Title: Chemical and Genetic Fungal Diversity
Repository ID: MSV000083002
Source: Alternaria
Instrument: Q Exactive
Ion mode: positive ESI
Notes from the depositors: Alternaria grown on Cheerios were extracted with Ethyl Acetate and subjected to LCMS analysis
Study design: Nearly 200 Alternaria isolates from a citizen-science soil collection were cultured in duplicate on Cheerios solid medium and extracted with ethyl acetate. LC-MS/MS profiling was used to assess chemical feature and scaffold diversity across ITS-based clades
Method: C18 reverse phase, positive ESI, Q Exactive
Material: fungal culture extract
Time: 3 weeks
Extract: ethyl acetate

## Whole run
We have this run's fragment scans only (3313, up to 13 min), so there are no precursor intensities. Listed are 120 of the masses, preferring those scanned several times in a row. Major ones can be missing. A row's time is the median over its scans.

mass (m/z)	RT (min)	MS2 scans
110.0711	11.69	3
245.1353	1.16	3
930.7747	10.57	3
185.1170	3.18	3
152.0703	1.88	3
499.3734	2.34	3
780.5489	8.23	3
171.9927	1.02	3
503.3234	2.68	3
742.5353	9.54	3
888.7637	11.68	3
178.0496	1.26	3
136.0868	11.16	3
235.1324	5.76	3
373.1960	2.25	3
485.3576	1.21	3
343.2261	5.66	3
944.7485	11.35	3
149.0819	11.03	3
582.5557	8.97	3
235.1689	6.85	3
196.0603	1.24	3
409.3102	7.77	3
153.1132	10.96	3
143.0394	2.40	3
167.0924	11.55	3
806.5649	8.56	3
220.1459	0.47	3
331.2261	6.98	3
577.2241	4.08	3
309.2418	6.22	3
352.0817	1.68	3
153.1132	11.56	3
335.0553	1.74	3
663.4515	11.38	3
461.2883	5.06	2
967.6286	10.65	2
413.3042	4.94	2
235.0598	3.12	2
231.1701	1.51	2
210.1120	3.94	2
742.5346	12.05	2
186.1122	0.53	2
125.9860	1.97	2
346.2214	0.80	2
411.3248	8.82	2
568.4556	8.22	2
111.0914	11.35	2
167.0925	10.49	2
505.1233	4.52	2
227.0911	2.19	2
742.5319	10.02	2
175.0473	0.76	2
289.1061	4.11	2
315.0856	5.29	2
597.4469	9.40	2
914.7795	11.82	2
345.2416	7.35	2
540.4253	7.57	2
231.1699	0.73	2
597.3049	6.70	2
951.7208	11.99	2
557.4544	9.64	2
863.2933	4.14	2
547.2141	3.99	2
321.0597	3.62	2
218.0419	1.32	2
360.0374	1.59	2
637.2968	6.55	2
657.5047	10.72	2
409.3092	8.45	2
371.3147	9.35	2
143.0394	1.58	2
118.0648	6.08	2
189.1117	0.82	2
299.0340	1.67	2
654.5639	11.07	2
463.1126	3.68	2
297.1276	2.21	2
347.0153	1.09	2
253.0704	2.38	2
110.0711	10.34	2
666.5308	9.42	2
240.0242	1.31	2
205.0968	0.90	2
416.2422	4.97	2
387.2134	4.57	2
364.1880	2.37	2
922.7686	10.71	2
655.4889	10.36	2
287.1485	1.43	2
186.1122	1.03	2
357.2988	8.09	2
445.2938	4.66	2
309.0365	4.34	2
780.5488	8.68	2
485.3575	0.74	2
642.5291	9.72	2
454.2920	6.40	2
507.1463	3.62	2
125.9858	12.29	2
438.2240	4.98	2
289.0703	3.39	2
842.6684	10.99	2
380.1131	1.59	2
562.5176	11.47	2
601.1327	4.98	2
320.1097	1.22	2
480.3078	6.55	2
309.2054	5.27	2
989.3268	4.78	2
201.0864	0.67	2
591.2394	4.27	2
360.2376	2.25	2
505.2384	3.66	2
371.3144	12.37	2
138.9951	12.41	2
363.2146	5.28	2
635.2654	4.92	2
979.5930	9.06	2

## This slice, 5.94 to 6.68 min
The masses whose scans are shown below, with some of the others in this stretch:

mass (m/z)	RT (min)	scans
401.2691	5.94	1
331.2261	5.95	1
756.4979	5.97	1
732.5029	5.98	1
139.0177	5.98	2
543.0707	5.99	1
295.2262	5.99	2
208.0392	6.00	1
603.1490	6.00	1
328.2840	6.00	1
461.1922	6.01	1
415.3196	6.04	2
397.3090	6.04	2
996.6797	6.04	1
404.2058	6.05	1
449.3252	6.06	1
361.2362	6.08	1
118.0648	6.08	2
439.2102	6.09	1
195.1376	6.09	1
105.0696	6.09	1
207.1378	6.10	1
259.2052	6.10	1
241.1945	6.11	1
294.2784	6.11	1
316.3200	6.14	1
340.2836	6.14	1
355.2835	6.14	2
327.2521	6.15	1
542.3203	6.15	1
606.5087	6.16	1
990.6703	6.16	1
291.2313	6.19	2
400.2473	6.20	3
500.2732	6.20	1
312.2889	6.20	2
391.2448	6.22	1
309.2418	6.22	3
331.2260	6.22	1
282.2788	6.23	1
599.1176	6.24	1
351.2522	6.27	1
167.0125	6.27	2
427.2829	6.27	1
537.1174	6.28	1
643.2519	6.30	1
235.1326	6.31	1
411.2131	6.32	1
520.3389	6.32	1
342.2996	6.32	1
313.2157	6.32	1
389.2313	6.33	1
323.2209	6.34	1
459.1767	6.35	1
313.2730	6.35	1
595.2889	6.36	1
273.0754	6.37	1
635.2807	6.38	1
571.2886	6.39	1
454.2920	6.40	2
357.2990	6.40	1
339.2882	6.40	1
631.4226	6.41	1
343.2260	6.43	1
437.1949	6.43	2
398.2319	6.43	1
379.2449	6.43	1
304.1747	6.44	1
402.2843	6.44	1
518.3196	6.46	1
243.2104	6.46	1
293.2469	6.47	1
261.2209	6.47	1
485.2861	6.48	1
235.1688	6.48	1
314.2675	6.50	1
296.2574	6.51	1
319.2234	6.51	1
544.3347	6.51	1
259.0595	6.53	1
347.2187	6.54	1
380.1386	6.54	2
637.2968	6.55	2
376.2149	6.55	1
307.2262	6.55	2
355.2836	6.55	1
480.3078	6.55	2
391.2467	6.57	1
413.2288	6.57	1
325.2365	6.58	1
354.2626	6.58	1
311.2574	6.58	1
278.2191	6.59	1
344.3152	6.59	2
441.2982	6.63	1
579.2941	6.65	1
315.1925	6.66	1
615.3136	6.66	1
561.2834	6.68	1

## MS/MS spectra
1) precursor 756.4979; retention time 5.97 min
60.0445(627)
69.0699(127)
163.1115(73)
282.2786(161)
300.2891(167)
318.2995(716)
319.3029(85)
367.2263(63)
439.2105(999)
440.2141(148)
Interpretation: Fragments with one fitting formula: 163.1115 C11H15O+, 69.0699 C5H9+, 60.0445 C2H6NO+.

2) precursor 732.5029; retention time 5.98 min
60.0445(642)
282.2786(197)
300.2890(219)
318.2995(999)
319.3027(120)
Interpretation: Ranked ion formulas (unconfirmed): C42H70NO9+, score 0.75. Top candidate: [M+H]+ of C42H69NO9. Assuming C42H70NO9+: fragments: 318.2995 C18H40NO3+, 300.2890 C18H38NO2+, 282.2786 C18H36NO+, 60.0445 C2H6NO+.

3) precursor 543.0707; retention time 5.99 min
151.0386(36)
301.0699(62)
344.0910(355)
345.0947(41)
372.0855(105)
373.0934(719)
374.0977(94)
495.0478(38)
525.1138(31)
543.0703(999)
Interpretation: Ranked ion formulas (unconfirmed): C24H24KO10S+, score 0.12.

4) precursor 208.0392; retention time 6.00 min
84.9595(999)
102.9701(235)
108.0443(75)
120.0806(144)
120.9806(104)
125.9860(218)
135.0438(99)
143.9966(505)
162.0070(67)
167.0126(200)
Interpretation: Reads as inorganic or metal-containing ion. A better scan would help confirm this. Estimated probability 0.78.

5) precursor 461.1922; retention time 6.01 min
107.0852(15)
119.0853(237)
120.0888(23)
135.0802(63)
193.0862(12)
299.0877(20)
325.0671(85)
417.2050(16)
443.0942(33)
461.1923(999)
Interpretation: C26H30NaO6+; most likely C26H30O6 as [M+Na]+. No structure assigned. A better scan would help confirm this. Estimated probability 0.70.
Fragment ions: m/z 107.0852 C8H11+ | m/z 119.0853 C9H11+ | m/z 135.0802 C9H11O+ | m/z 193.0862 C11H13O3+ | m/z 299.0877 C15H16NaO5+ (loss of C11H14O) | m/z 325.0671 C16H14NaO6+ (loss of C10H16) | m/z 461.1923 precursor

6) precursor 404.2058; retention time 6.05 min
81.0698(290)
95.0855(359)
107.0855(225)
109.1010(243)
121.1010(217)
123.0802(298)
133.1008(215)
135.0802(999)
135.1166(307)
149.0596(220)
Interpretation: C22H30NO6+; most likely C22H26O6 as [M+NH4]+. No structure assigned. Estimated probability 0.74.
Fragment ions: m/z 81.0698 C6H9+ | m/z 95.0855 C7H11+ | m/z 107.0855 C8H11+ | m/z 109.1010 C8H13+ | m/z 123.0802 C8H11O+ | m/z 133.1008 C10H13+ | m/z 135.0802 C9H11O+ | m/z 135.1166 C10H15+ | m/z 149.0596 C9H9O2+

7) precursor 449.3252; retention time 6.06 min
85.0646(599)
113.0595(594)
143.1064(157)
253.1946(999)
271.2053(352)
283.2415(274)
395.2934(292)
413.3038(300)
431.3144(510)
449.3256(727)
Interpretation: Ion formula probably C27H45O5+. Estimated probability 0.59.
Fragment ions: m/z 85.0646 C5H9O+ | m/z 113.0595 C6H9O2+ | m/z 143.1064 C8H15O2+ | m/z 271.2053 C19H27O+ (loss of C8H18O4) | m/z 283.2415 C21H31+ (loss of C6H14O5) | m/z 395.2934 C27H39O2+ (loss of 3 H2O) | m/z 413.3038 C27H41O3+ (loss of 2 H2O) | m/z 431.3144 C27H43O4+ (loss of H2O) | m/z 449.3256 precursor

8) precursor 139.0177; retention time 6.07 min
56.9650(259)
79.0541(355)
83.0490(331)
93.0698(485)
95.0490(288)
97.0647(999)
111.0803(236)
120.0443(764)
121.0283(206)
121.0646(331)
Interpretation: Probably not a sample metabolite as such: calcium adduct ion, CaC4H7N2O+. A better scan would help confirm this. Estimated probability 0.77.

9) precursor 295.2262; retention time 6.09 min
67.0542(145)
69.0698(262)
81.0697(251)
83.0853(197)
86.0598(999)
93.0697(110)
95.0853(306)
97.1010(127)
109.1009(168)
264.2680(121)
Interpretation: The ion is C18H31O3+. Estimated probability 1.00.
Fragment ions: m/z 67.0542 C5H7+ | m/z 69.0698 C5H9+ | m/z 81.0697 C6H9+ | m/z 83.0853 C6H11+ | m/z 93.0697 C7H9+ | m/z 95.0853 C7H11+ | m/z 97.1010 C7H13+ (loss of C11H18O3) | m/z 109.1009 C8H13+ (loss of C10H18O3)

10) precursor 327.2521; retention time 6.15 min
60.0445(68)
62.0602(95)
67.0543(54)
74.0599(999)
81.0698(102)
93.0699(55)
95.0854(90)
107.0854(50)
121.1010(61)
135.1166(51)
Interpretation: C19H35O4+; most likely C19H34O4 as [M+H]+. No structure assigned. Some main peaks are unassigned, so the spectrum may be mixed.

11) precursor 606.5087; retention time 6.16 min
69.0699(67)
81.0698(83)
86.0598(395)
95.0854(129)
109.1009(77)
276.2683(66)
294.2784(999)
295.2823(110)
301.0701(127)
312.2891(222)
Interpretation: Ranked ion formulas (unconfirmed): C37H68NO5+, score 0.73. Assuming C37H68NO5+: fragment formulas: 312.2891 C19H38NO2+, 294.2784 C19H36NO+, 276.2683 C19H34N+, 109.1009 C8H13+, 95.0854 C7H11+, 81.0698 C6H9+, 69.0699 C5H9+.

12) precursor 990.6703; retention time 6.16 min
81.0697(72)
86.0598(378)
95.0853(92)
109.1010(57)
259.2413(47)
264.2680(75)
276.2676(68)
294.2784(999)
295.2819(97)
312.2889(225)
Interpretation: Fragments with one fitting formula: 109.1010 C8H13+, 95.0853 C7H11+, 86.0598 C4H8NO+, 81.0697 C6H9+.

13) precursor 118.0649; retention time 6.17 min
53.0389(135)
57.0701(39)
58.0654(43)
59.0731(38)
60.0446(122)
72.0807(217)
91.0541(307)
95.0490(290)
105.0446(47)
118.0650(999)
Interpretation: Ion formula probably C8H8N+.

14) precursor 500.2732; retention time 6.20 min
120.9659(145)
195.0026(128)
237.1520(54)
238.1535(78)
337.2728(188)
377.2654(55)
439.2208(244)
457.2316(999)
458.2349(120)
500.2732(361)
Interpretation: Tentatively the lipid LPE 18:2 (C23H44NO7P, [M+Na]+). Estimated probability 0.52.
Fragment ions: m/z 195.0026 C3H9NaO6P+ | m/z 337.2728 C21H37O3+ (loss of C2H7NNaO4P) | m/z 377.2654 C21H38NaO4+ (loss of C2H6NO3P) | m/z 439.2208 C21H37NaO6P+ (loss of C2H7NO) | m/z 457.2316 C21H39NaO7P+ (loss of C2H5N) | m/z 500.2732 precursor

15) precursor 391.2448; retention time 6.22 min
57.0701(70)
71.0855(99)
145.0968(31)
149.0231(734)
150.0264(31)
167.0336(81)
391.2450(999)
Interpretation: Ion formula probably C21H36NaO5+. A better scan would help confirm this. Estimated probability 0.81.
Fragment ions: m/z 57.0701 C4H9+ | m/z 71.0855 C5H11+ | m/z 149.0231 C8H5O3+ | m/z 167.0336 C8H7O4+ | m/z 391.2450 precursor

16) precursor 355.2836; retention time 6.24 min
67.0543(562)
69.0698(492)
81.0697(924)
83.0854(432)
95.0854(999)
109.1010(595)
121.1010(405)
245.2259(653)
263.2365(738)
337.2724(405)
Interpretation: C21H39O4+; most likely C21H38O4 as [M+H]+. No structure assigned. Estimated probability 0.97.
Fragment ions: m/z 67.0543 C5H7+ | m/z 69.0698 C5H9+ | m/z 81.0697 C6H9+ | m/z 83.0854 C6H11+ | m/z 95.0854 C7H11+ | m/z 109.1010 C8H13+ | m/z 245.2259 C18H29+ | m/z 263.2365 C18H31O+ (loss of C3H8O3) | m/z 337.2724 C21H37O3+ (loss of H2O)

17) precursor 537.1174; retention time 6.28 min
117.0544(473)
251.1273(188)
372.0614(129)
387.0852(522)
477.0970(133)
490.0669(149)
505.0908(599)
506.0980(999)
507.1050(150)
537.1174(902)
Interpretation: Precursor loses CH4O to 505.0908, C2H4O2 to 477.0970. Ranked ion formulas (unconfirmed): C31H21O9+, score 0.61. Assuming C31H21O9+: peaks explained: 507.1050 C30H19O8+, 505.0908 C30H17O8+, 477.0970 C29H17O7+, 387.0852 C23H15O6+.

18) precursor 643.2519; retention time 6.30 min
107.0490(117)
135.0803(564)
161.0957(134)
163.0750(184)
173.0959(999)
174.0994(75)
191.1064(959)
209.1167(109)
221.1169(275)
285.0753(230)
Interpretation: Ranked ion formulas (unconfirmed): C37H39O10+, score 0.68. Top candidate: [M+H]+ of C37H38O10. Assuming C37H39O10+: peaks explained: 285.0753 C16H13O5+, 221.1169 C13H17O3+, 209.1167 C12H17O3+, 191.1064 C12H15O2+, 173.0959 C12H13O+, 163.0750 C10H11O2+, 161.0957 C11H13O+, 135.0803 C9H11O+, 107.0490 C7H7O+.

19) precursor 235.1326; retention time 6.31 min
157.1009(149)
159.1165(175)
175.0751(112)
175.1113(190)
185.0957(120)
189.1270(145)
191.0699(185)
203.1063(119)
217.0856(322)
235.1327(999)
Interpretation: C14H19O3+; most likely C14H18O3 as [M+H]+. No structure assigned. Estimated probability 0.89. Class: Pyrans.
Fragment ions: m/z 157.1009 C12H13+ (loss of C2H6O3) | m/z 159.1165 C12H15+ (loss of C2H4O3) | m/z 175.0751 C11H11O2+ (loss of C3H8O) | m/z 175.1113 C12H15O+ (loss of C2H4O2) | m/z 185.0957 C13H13O+ | m/z 189.1270 C13H17O+ (loss of CH2O2) | m/z 191.0699 C11H11O3+ (loss of C3H8) | m/z 203.1063 C13H15O2+ (loss of CH4O) | m/z 235.1327 precursor
Candidates for C14H18O3 [M+H]+, with the chance of each: Phomenin B, CC=C(C)C=C(C)c1cc(OC)c(C)c(=O)o1, p=0.28 | CC=C(C)C=C(C)c1oc(=O)cc(OC)c1C, p=0.14 | CCC=C(C)C=Cc1cc(OC)c(C)c(=O)o1, p=0.04 | not listed, p=0.54

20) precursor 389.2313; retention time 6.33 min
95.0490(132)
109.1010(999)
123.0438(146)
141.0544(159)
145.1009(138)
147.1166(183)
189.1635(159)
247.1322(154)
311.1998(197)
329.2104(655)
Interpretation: C23H33O5+; most likely C23H32O5 as [M+H]+. No structure assigned. Estimated probability 0.89. Class: Prenol lipids.
Fragment ions: m/z 95.0490 C6H7O+ | m/z 109.1010 C8H13+ | m/z 123.0438 C7H7O2+ | m/z 141.0544 C7H9O3+ | m/z 145.1009 C11H13+ | m/z 147.1166 C11H15+ | m/z 189.1635 C14H21+ | m/z 247.1322 C15H19O3+ (loss of C8H14O2) | m/z 311.1998 C21H27O2+ (loss of C2H6O3) | m/z 329.2104 C21H29O3+ (loss of C2H4O2)
Candidates for C23H32O5 [M+H]+, with the chance of each: Tricycloalternarene b, CC(=O)OCC(C)=CCCC(C)C1=CCC2(C)OC3=C(CC12)C(=O)C(O)CC3, p=0.11 | CC(=O)OC(C)(C)C=CCC(C)C1=CCC2(C)OC3=C(CC12)C(=O)C(O)CC3 (in silico), p=0.04 | CC(=O)OCC(C)=CCCC(C)C1=CCC2(C)OC3=C(CC12)C(=O)CCC3O (in silico), p=0.04 | not listed, p=0.81

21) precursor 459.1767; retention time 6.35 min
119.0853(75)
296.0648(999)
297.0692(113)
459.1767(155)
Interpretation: C26H28NaO6+; most likely C26H28O6 as [M+Na]+. No structure assigned. Estimated probability 0.86.
Fragment ions: m/z 119.0853 C9H11+ | m/z 296.0648 C15H13NaO5+• | m/z 459.1767 precursor

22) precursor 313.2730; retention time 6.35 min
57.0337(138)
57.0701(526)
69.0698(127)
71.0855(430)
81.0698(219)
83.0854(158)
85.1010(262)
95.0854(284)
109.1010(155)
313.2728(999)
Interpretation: Tentatively the lipid MG 16:0 (C19H38O4, [M+H-H2O]+). Estimated probability 0.69.
Fragment ions: m/z 57.0337 C3H5O+ | m/z 57.0701 C4H9+ | m/z 69.0698 C5H9+ | m/z 71.0855 C5H11+ | m/z 81.0698 C6H9+ | m/z 83.0854 C6H11+ | m/z 85.1010 C6H13+ | m/z 95.0854 C7H11+ | m/z 109.1010 C8H13+ | m/z 313.2728 precursor

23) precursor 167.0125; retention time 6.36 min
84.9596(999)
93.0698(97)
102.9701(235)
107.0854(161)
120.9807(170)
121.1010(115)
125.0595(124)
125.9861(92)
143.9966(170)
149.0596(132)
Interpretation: Reads as inorganic or metal-containing ion. A better scan would help confirm this. Estimated probability 0.78.

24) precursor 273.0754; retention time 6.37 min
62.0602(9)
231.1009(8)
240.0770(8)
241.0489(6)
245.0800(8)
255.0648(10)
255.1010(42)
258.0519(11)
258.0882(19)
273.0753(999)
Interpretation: C15H13O5+; most likely C15H12O5 as [M+H]+. No structure assigned.

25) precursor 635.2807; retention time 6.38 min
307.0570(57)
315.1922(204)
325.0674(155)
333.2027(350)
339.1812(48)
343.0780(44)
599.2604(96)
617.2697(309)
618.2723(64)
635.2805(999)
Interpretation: C34H44NaO10+; most likely C34H44O10 as [M+Na]+. No structure assigned. Estimated probability 0.78.
Fragment ions: m/z 307.0570 C16H12NaO5+ | m/z 315.1922 C18H28NaO3+ | m/z 325.0674 C16H14NaO6+ | m/z 333.2027 C18H30NaO4+ | m/z 343.0780 C16H16NaO7+ | m/z 617.2697 C34H42NaO9+ (loss of H2O) | m/z 635.2805 precursor

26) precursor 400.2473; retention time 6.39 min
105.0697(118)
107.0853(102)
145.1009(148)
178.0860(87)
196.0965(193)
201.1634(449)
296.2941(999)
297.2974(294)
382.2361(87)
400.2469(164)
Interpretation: C24H34NO4+; most likely C24H33NO4 as [M+H]+. No structure assigned. Some main peaks are unassigned, so the spectrum may be mixed.

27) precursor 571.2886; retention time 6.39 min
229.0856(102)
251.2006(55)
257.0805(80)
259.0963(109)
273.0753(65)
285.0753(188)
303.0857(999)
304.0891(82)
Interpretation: Ion formula probably C32H43O9+. Estimated probability 0.83.
Fragment ions: m/z 229.0856 C14H13O3+ | m/z 251.2006 C16H27O2+ | m/z 257.0805 C15H13O4+ | m/z 259.0963 C15H15O4+ | m/z 273.0753 C15H13O5+ | m/z 285.0753 C16H13O5+ | m/z 303.0857 C16H15O6+

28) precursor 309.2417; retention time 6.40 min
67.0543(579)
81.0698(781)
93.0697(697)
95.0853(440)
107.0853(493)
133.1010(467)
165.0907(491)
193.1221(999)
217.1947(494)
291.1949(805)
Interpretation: Tentatively the lipid FA 19:3;O (C19H32O3, [M+H]+). Estimated probability 0.54.
Fragment ions: m/z 67.0543 C5H7+ | m/z 81.0698 C6H9+ | m/z 93.0697 C7H9+ | m/z 95.0853 C7H11+ | m/z 107.0853 C8H11+ | m/z 133.1010 C10H13+ (loss of C9H20O3) | m/z 165.0907 C10H13O2+ (loss of C9H20O) | m/z 193.1221 C12H17O2+ (loss of C7H16O) | m/z 217.1947 C16H25+ (loss of C3H8O3)

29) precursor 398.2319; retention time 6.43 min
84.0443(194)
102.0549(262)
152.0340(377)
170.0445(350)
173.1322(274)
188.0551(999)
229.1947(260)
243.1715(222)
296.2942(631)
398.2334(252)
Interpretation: C24H32NO4+; most likely C24H31NO4 as [M+H]+. No structure assigned. Estimated probability 0.92. Class: Pyrrolines.
Fragment ions: m/z 84.0443 C4H6NO+ | m/z 102.0549 C4H8NO2+ | m/z 152.0340 C7H6NO3+ | m/z 170.0445 C7H8NO4+ | m/z 173.1322 C13H17+ | m/z 229.1947 C17H25+ (loss of C7H7NO4) | m/z 398.2334 precursor
Candidates for C24H31NO4 [M+H]+, with the chance of each: Altercrasin E, CC=CC1C=C2C=CC3CC(C)CCC3C2(C)C(=O)C12C(=O)NC(C(C)O)C2=O, p=0.15 | CC=CC=CC1C=CC2CC(C)C=CC2C1(C)C(O)=C1C(=O)NC(C(C)O)C1=O (in silico), p=0.10 | not listed, p=0.75

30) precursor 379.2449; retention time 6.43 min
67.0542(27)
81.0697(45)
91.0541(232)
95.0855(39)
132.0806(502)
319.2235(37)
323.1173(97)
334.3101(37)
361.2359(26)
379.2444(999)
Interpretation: The ion is C20H36NaO5+. A better scan would help confirm this.

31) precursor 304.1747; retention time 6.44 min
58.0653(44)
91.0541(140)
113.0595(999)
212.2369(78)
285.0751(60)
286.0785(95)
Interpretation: [M+NH4]+ of C14H22O6; a weak lead is C=C(C)C(=O)OCCOCCOCCOC(=O)C(=C)C or something close to it. Estimated probability 0.52.
Fragment ions: m/z 91.0541 C7H7+ | m/z 113.0595 C6H9O2+ (loss of C8H17NO4)
Candidates for C14H22O6 [M+NH4]+, with the chance of each: C=C(C)C(=O)OCCOCCOCCOC(=O)C(=C)C, p=0.43 | not listed, p=0.57

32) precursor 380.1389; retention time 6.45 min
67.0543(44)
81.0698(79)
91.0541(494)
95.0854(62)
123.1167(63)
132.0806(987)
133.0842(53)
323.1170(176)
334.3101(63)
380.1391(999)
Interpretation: Tentatively Benzomalvin B, CN1C(=O)c2ccccc2-n2c(nc3ccccc3c2=O)C1=Cc1ccccc1 (C24H17N3O2, [M+H]+). Estimated probability 0.70.
Fragment ions: m/z 67.0543 C5H7+ | m/z 81.0698 C6H9+ | m/z 91.0541 C7H7+ | m/z 132.0806 C9H10N+ | m/z 323.1170 C22H15N2O+ (loss of C2H3NO) | m/z 380.1391 precursor
Candidates for C24H17N3O2 [M+H]+, with the chance of each: Benzomalvin B, CN1C(=O)c2ccccc2-n2c(nc3ccccc3c2=O)C1=Cc1ccccc1, p=0.70 | not listed, p=0.30

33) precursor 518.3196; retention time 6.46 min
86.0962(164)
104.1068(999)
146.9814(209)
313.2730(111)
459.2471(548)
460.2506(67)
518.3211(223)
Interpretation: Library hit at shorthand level: LPC 16:0 | C24H50NO7P | [M+Na]+. Compound class: lysophosphatidylcholine.
Fragment ions: m/z 86.0962 C5H12N+ | m/z 104.1068 C5H14NO+ | m/z 146.9814 C2H5NaO4P+ | m/z 313.2730 C19H37O3+ | m/z 459.2471 C21H41NaO7P+ (loss of C3H9N) | m/z 518.3211 precursor

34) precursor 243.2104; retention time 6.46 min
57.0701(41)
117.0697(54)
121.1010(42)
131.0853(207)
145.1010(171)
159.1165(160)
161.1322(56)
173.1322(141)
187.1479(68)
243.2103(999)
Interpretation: The ion is C18H27+. Estimated probability 1.00.
Fragment ions: m/z 57.0701 C4H9+ (loss of C14H18) | m/z 117.0697 C9H9+ (loss of C9H18) | m/z 131.0853 C10H11+ (loss of C8H16) | m/z 145.1010 C11H13+ (loss of C7H14) | m/z 159.1165 C12H15+ (loss of C6H12) | m/z 161.1322 C12H17+ (loss of C6H10) | m/z 173.1322 C13H17+ (loss of C5H10) | m/z 187.1479 C14H19+ (loss of C4H8) | m/z 243.2103 precursor

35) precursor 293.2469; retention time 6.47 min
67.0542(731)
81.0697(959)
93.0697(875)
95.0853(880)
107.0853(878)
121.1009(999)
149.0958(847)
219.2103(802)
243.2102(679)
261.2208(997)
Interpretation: The ion is C19H33O2+. Estimated probability 1.00. Class: Fatty Acyls.
Fragment ions: m/z 67.0542 C5H7+ | m/z 81.0697 C6H9+ | m/z 93.0697 C7H9+ | m/z 95.0853 C7H11+ (loss of C12H22O2) | m/z 107.0853 C8H11+ (loss of C11H22O2) | m/z 149.0958 C10H13O+ (loss of C9H20O) | m/z 219.2103 C16H27+ (loss of C3H6O2) | m/z 243.2102 C18H27+ | m/z 261.2208 C18H29O+ (loss of CH4O)

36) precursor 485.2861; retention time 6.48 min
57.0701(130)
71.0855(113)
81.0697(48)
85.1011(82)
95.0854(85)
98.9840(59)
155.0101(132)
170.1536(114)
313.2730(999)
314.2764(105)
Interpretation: Level 3: C22H45O9P | [M+H]+ | LPG 16:0 or isomer. Class: lysophosphatidylglycerol.
Fragment ions: m/z 155.0101 C3H8O5P+ | m/z 313.2730 C19H37O3+ (loss of C3H9O6P)

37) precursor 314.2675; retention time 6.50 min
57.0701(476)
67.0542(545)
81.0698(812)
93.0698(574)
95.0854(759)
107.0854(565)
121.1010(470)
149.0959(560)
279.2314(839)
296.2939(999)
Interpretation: Ion formula probably C18H36NO3+. Estimated probability 0.86.
Fragment ions: m/z 57.0701 C4H9+ | m/z 67.0542 C5H7+ | m/z 81.0698 C6H9+ | m/z 93.0698 C7H9+ | m/z 95.0854 C7H11+ | m/z 107.0854 C8H11+ | m/z 149.0959 C10H13O+ | m/z 279.2314 C18H31O2+ (loss of H2O + NH3)

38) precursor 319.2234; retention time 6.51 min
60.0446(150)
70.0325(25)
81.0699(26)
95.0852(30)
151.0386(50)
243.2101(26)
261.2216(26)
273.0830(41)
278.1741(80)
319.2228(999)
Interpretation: Ion formula probably C18H32NaO3+.

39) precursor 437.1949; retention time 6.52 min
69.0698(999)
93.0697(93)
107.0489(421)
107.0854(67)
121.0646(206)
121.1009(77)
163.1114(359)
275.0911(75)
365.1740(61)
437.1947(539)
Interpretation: Comes out with scan 21, and the two masses fit one molecule, C26H28O6, as [M+Na]+ there and [M+H]+ here. The ion is then C26H29O6+.
Fragment ions: m/z 69.0698 C5H9+ | m/z 93.0697 C7H9+ | m/z 107.0489 C7H7O+ | m/z 107.0854 C8H11+ | m/z 121.0646 C8H9O+ | m/z 163.1114 C11H15O+ | m/z 275.0911 C15H15O5+ (loss of C11H14O) | m/z 365.1740 C23H25O4+ (loss of C3H4O2) | m/z 437.1947 precursor

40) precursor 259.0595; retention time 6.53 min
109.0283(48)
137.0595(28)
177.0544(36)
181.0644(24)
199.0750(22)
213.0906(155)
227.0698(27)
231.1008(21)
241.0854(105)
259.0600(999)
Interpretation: Ion formula probably C14H11O5+.

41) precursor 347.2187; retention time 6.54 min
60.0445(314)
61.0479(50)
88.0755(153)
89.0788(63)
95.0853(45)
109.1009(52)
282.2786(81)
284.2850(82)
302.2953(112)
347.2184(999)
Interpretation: The ion is C19H32NaO4+. This ion alone may not settle the call.

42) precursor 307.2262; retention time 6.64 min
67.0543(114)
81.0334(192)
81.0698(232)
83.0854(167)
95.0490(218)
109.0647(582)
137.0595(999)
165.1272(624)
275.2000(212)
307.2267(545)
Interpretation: The ion is C19H31O3+. Estimated probability 1.00.
Fragment ions: m/z 67.0543 C5H7+ | m/z 81.0334 C5H5O+ | m/z 81.0698 C6H9+ | m/z 83.0854 C6H11+ | m/z 95.0490 C6H7O+ | m/z 109.0647 C7H9O+ (loss of C12H22O2) | m/z 137.0595 C8H9O2+ (loss of C11H22O) | m/z 165.1272 C11H17O+ (loss of C8H14O2) | m/z 275.2000 C18H27O2+ (loss of CH4O) | m/z 307.2267 precursor

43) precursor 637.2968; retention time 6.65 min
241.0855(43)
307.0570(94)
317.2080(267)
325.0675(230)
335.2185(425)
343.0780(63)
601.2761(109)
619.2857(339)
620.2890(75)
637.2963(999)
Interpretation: C34H46NaO10+; most likely C34H46O10 as [M+Na]+. No structure assigned. Estimated probability 0.95.
Fragment ions: m/z 241.0855 C15H13O3+ | m/z 307.0570 C16H12NaO5+ | m/z 317.2080 C18H30NaO3+ | m/z 325.0675 C16H14NaO6+ | m/z 335.2185 C18H32NaO4+ | m/z 343.0780 C16H16NaO7+ | m/z 619.2857 C34H44NaO9+ (loss of H2O) | m/z 637.2963 precursor

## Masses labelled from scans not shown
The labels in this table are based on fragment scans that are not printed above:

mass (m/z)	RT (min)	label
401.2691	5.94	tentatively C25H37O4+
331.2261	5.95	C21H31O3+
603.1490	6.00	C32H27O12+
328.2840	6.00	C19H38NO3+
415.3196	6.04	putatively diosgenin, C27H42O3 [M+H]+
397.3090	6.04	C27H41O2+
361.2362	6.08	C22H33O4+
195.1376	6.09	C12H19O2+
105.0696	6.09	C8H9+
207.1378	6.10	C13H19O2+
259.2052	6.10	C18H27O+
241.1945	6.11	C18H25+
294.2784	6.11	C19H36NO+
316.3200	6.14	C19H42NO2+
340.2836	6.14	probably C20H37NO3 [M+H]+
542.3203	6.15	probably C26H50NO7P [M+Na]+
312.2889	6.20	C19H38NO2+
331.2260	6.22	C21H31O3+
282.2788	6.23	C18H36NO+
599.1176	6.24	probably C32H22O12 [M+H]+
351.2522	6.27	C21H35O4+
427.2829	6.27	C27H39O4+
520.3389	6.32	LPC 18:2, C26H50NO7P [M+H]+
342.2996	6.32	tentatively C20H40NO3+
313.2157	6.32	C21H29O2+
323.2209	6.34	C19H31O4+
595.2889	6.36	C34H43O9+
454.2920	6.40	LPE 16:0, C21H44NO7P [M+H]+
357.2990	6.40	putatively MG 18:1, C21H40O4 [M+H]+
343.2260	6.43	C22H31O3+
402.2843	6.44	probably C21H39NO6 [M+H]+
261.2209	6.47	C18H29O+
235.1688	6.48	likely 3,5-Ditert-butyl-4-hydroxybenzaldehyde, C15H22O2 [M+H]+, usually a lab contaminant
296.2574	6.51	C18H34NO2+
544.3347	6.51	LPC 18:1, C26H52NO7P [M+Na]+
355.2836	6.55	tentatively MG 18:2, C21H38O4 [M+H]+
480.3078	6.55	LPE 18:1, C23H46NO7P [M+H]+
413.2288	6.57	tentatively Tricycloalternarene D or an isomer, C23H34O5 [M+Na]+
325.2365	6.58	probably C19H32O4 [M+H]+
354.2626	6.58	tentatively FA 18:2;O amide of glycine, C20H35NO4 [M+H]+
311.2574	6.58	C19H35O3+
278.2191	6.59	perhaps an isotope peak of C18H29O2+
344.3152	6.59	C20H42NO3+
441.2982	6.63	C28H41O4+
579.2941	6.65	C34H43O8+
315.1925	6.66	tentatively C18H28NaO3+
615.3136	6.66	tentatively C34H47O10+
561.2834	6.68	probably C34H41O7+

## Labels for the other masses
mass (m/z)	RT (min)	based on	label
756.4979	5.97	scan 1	unlabelled
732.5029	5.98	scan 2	unlabelled
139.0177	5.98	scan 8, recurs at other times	probably a calcium adduct ion (perhaps background, or a peak's tail)
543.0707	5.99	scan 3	unlabelled
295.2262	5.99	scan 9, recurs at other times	C18H31O3+ (perhaps background, or a peak's tail)
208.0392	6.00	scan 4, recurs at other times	probably an inorganic or metal-containing ion (perhaps background, or a peak's tail)
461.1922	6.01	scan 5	probably C26H30O6 [M+Na]+
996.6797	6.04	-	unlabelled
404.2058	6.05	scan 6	probably C22H26O6 [M+NH4]+
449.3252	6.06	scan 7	tentatively C27H45O5+
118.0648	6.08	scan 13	tentatively C8H8N+
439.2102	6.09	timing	probably [M+H]+ of the molecule that gives 461.1922 (C26H30O6)
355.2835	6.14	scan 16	probably C21H38O4 [M+H]+
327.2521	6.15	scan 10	probably C19H34O4 [M+H]+ (the spectrum may be mixed)
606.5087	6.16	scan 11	unlabelled
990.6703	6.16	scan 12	unlabelled
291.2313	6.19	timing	probably [M+H-H2O]+ of the molecule that gives 309.2418 (tentatively FA 19:3;O)
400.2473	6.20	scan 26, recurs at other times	probably C24H33NO4 [M+H]+ (the spectrum may be mixed) (perhaps background, or a peak's tail)
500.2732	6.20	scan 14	tentatively LPE 18:2, C23H44NO7P [M+Na]+
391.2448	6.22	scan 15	tentatively C21H36NaO5+
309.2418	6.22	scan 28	tentatively FA 19:3;O, C19H32O3 [M+H]+
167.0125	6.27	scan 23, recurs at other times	probably an inorganic or metal-containing ion (perhaps background, or a peak's tail)
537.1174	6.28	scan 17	unlabelled
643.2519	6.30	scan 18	unlabelled
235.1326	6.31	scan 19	probably C14H18O3 [M+H]+
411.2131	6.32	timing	probably [M+Na]+ of the molecule that gives 389.2313 (C23H32O5)
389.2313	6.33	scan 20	probably C23H32O5 [M+H]+
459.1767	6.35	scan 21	probably C26H28O6 [M+Na]+
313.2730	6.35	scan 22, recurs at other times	tentatively MG 16:0, C19H38O4 [M+H-H2O]+ (perhaps background, or a peak's tail)
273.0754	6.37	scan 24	probably C15H12O5 [M+H]+
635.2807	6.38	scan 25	probably C34H44O10 [M+Na]+
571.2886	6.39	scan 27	tentatively C32H43O9+
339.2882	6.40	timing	probably [M+H-H2O]+ of the molecule that gives 357.2990 (putatively MG 18:1)
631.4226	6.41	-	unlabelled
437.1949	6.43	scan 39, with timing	probably [M+H]+ of the molecule that gives 459.1767 (C26H28O6)
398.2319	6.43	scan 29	probably C24H31NO4 [M+H]+
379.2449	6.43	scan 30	probably C20H36NaO5+
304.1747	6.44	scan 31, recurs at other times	tentatively C=C(C)C(=O)OCCOCCOCCOC(=O)C(=C)C or an isomer, C14H22O6 [M+NH4]+, usually a lab contaminant (perhaps background, or a peak's tail)
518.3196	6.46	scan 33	putatively LPC 16:0, C24H50NO7P [M+Na]+
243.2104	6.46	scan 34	C18H27+
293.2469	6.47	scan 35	C19H33O2+
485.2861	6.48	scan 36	tentatively LPG 16:0 or an isomer, C22H45O9P [M+H]+
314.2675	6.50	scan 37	tentatively C18H36NO3+
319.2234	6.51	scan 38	tentatively C18H32NaO3+
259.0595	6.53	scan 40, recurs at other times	tentatively C14H11O5+ (perhaps background, or a peak's tail)
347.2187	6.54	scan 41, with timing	probably [M+Na]+ of the molecule that gives 325.2365 (C19H32O4)
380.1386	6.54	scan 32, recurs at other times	tentatively Benzomalvin B, C24H17N3O2 [M+H]+ (perhaps background, or a peak's tail)
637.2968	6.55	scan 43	probably C34H46O10 [M+Na]+
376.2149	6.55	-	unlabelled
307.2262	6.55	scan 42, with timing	probably [M+H-H2O]+ of the molecule that gives 325.2365 (C19H32O4)
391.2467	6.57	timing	probably [M+H]+ of the molecule that gives 413.2288 (tentatively Tricycloalternarene D or an isomer)

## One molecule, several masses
- At 6.01 min, 2 masses probably come from one molecule, C26H30O6: 461.1922 [M+Na]+ and 439.2102 [M+H]+.
- At 6.22 min, 2 masses probably come from one molecule, tentatively FA 19:3;O (C19H32O3): 309.2418 [M+H]+ and 291.2313 [M+H-H2O]+.
- At 6.33 min, 2 masses probably come from one molecule, C23H32O5: 389.2313 [M+H]+ and 411.2131 [M+Na]+.
- At 6.35 min, 2 masses probably come from one molecule, C26H28O6: 459.1767 [M+Na]+ and 437.1949 [M+H]+.
- At 6.40 min, 2 masses probably come from one molecule, putatively MG 18:1 (C21H40O4): 357.2990 [M+H]+ and 339.2882 [M+H-H2O]+.
- At 6.57 min, 2 masses probably come from one molecule, tentatively Tricycloalternarene D or an isomer (C23H34O5): 413.2288 [M+Na]+ and 391.2467 [M+H]+.
- At 6.58 min, 3 masses probably come from one molecule, C19H32O4: 325.2365 [M+H]+, 347.2187 [M+Na]+ and 307.2262 [M+H-H2O]+.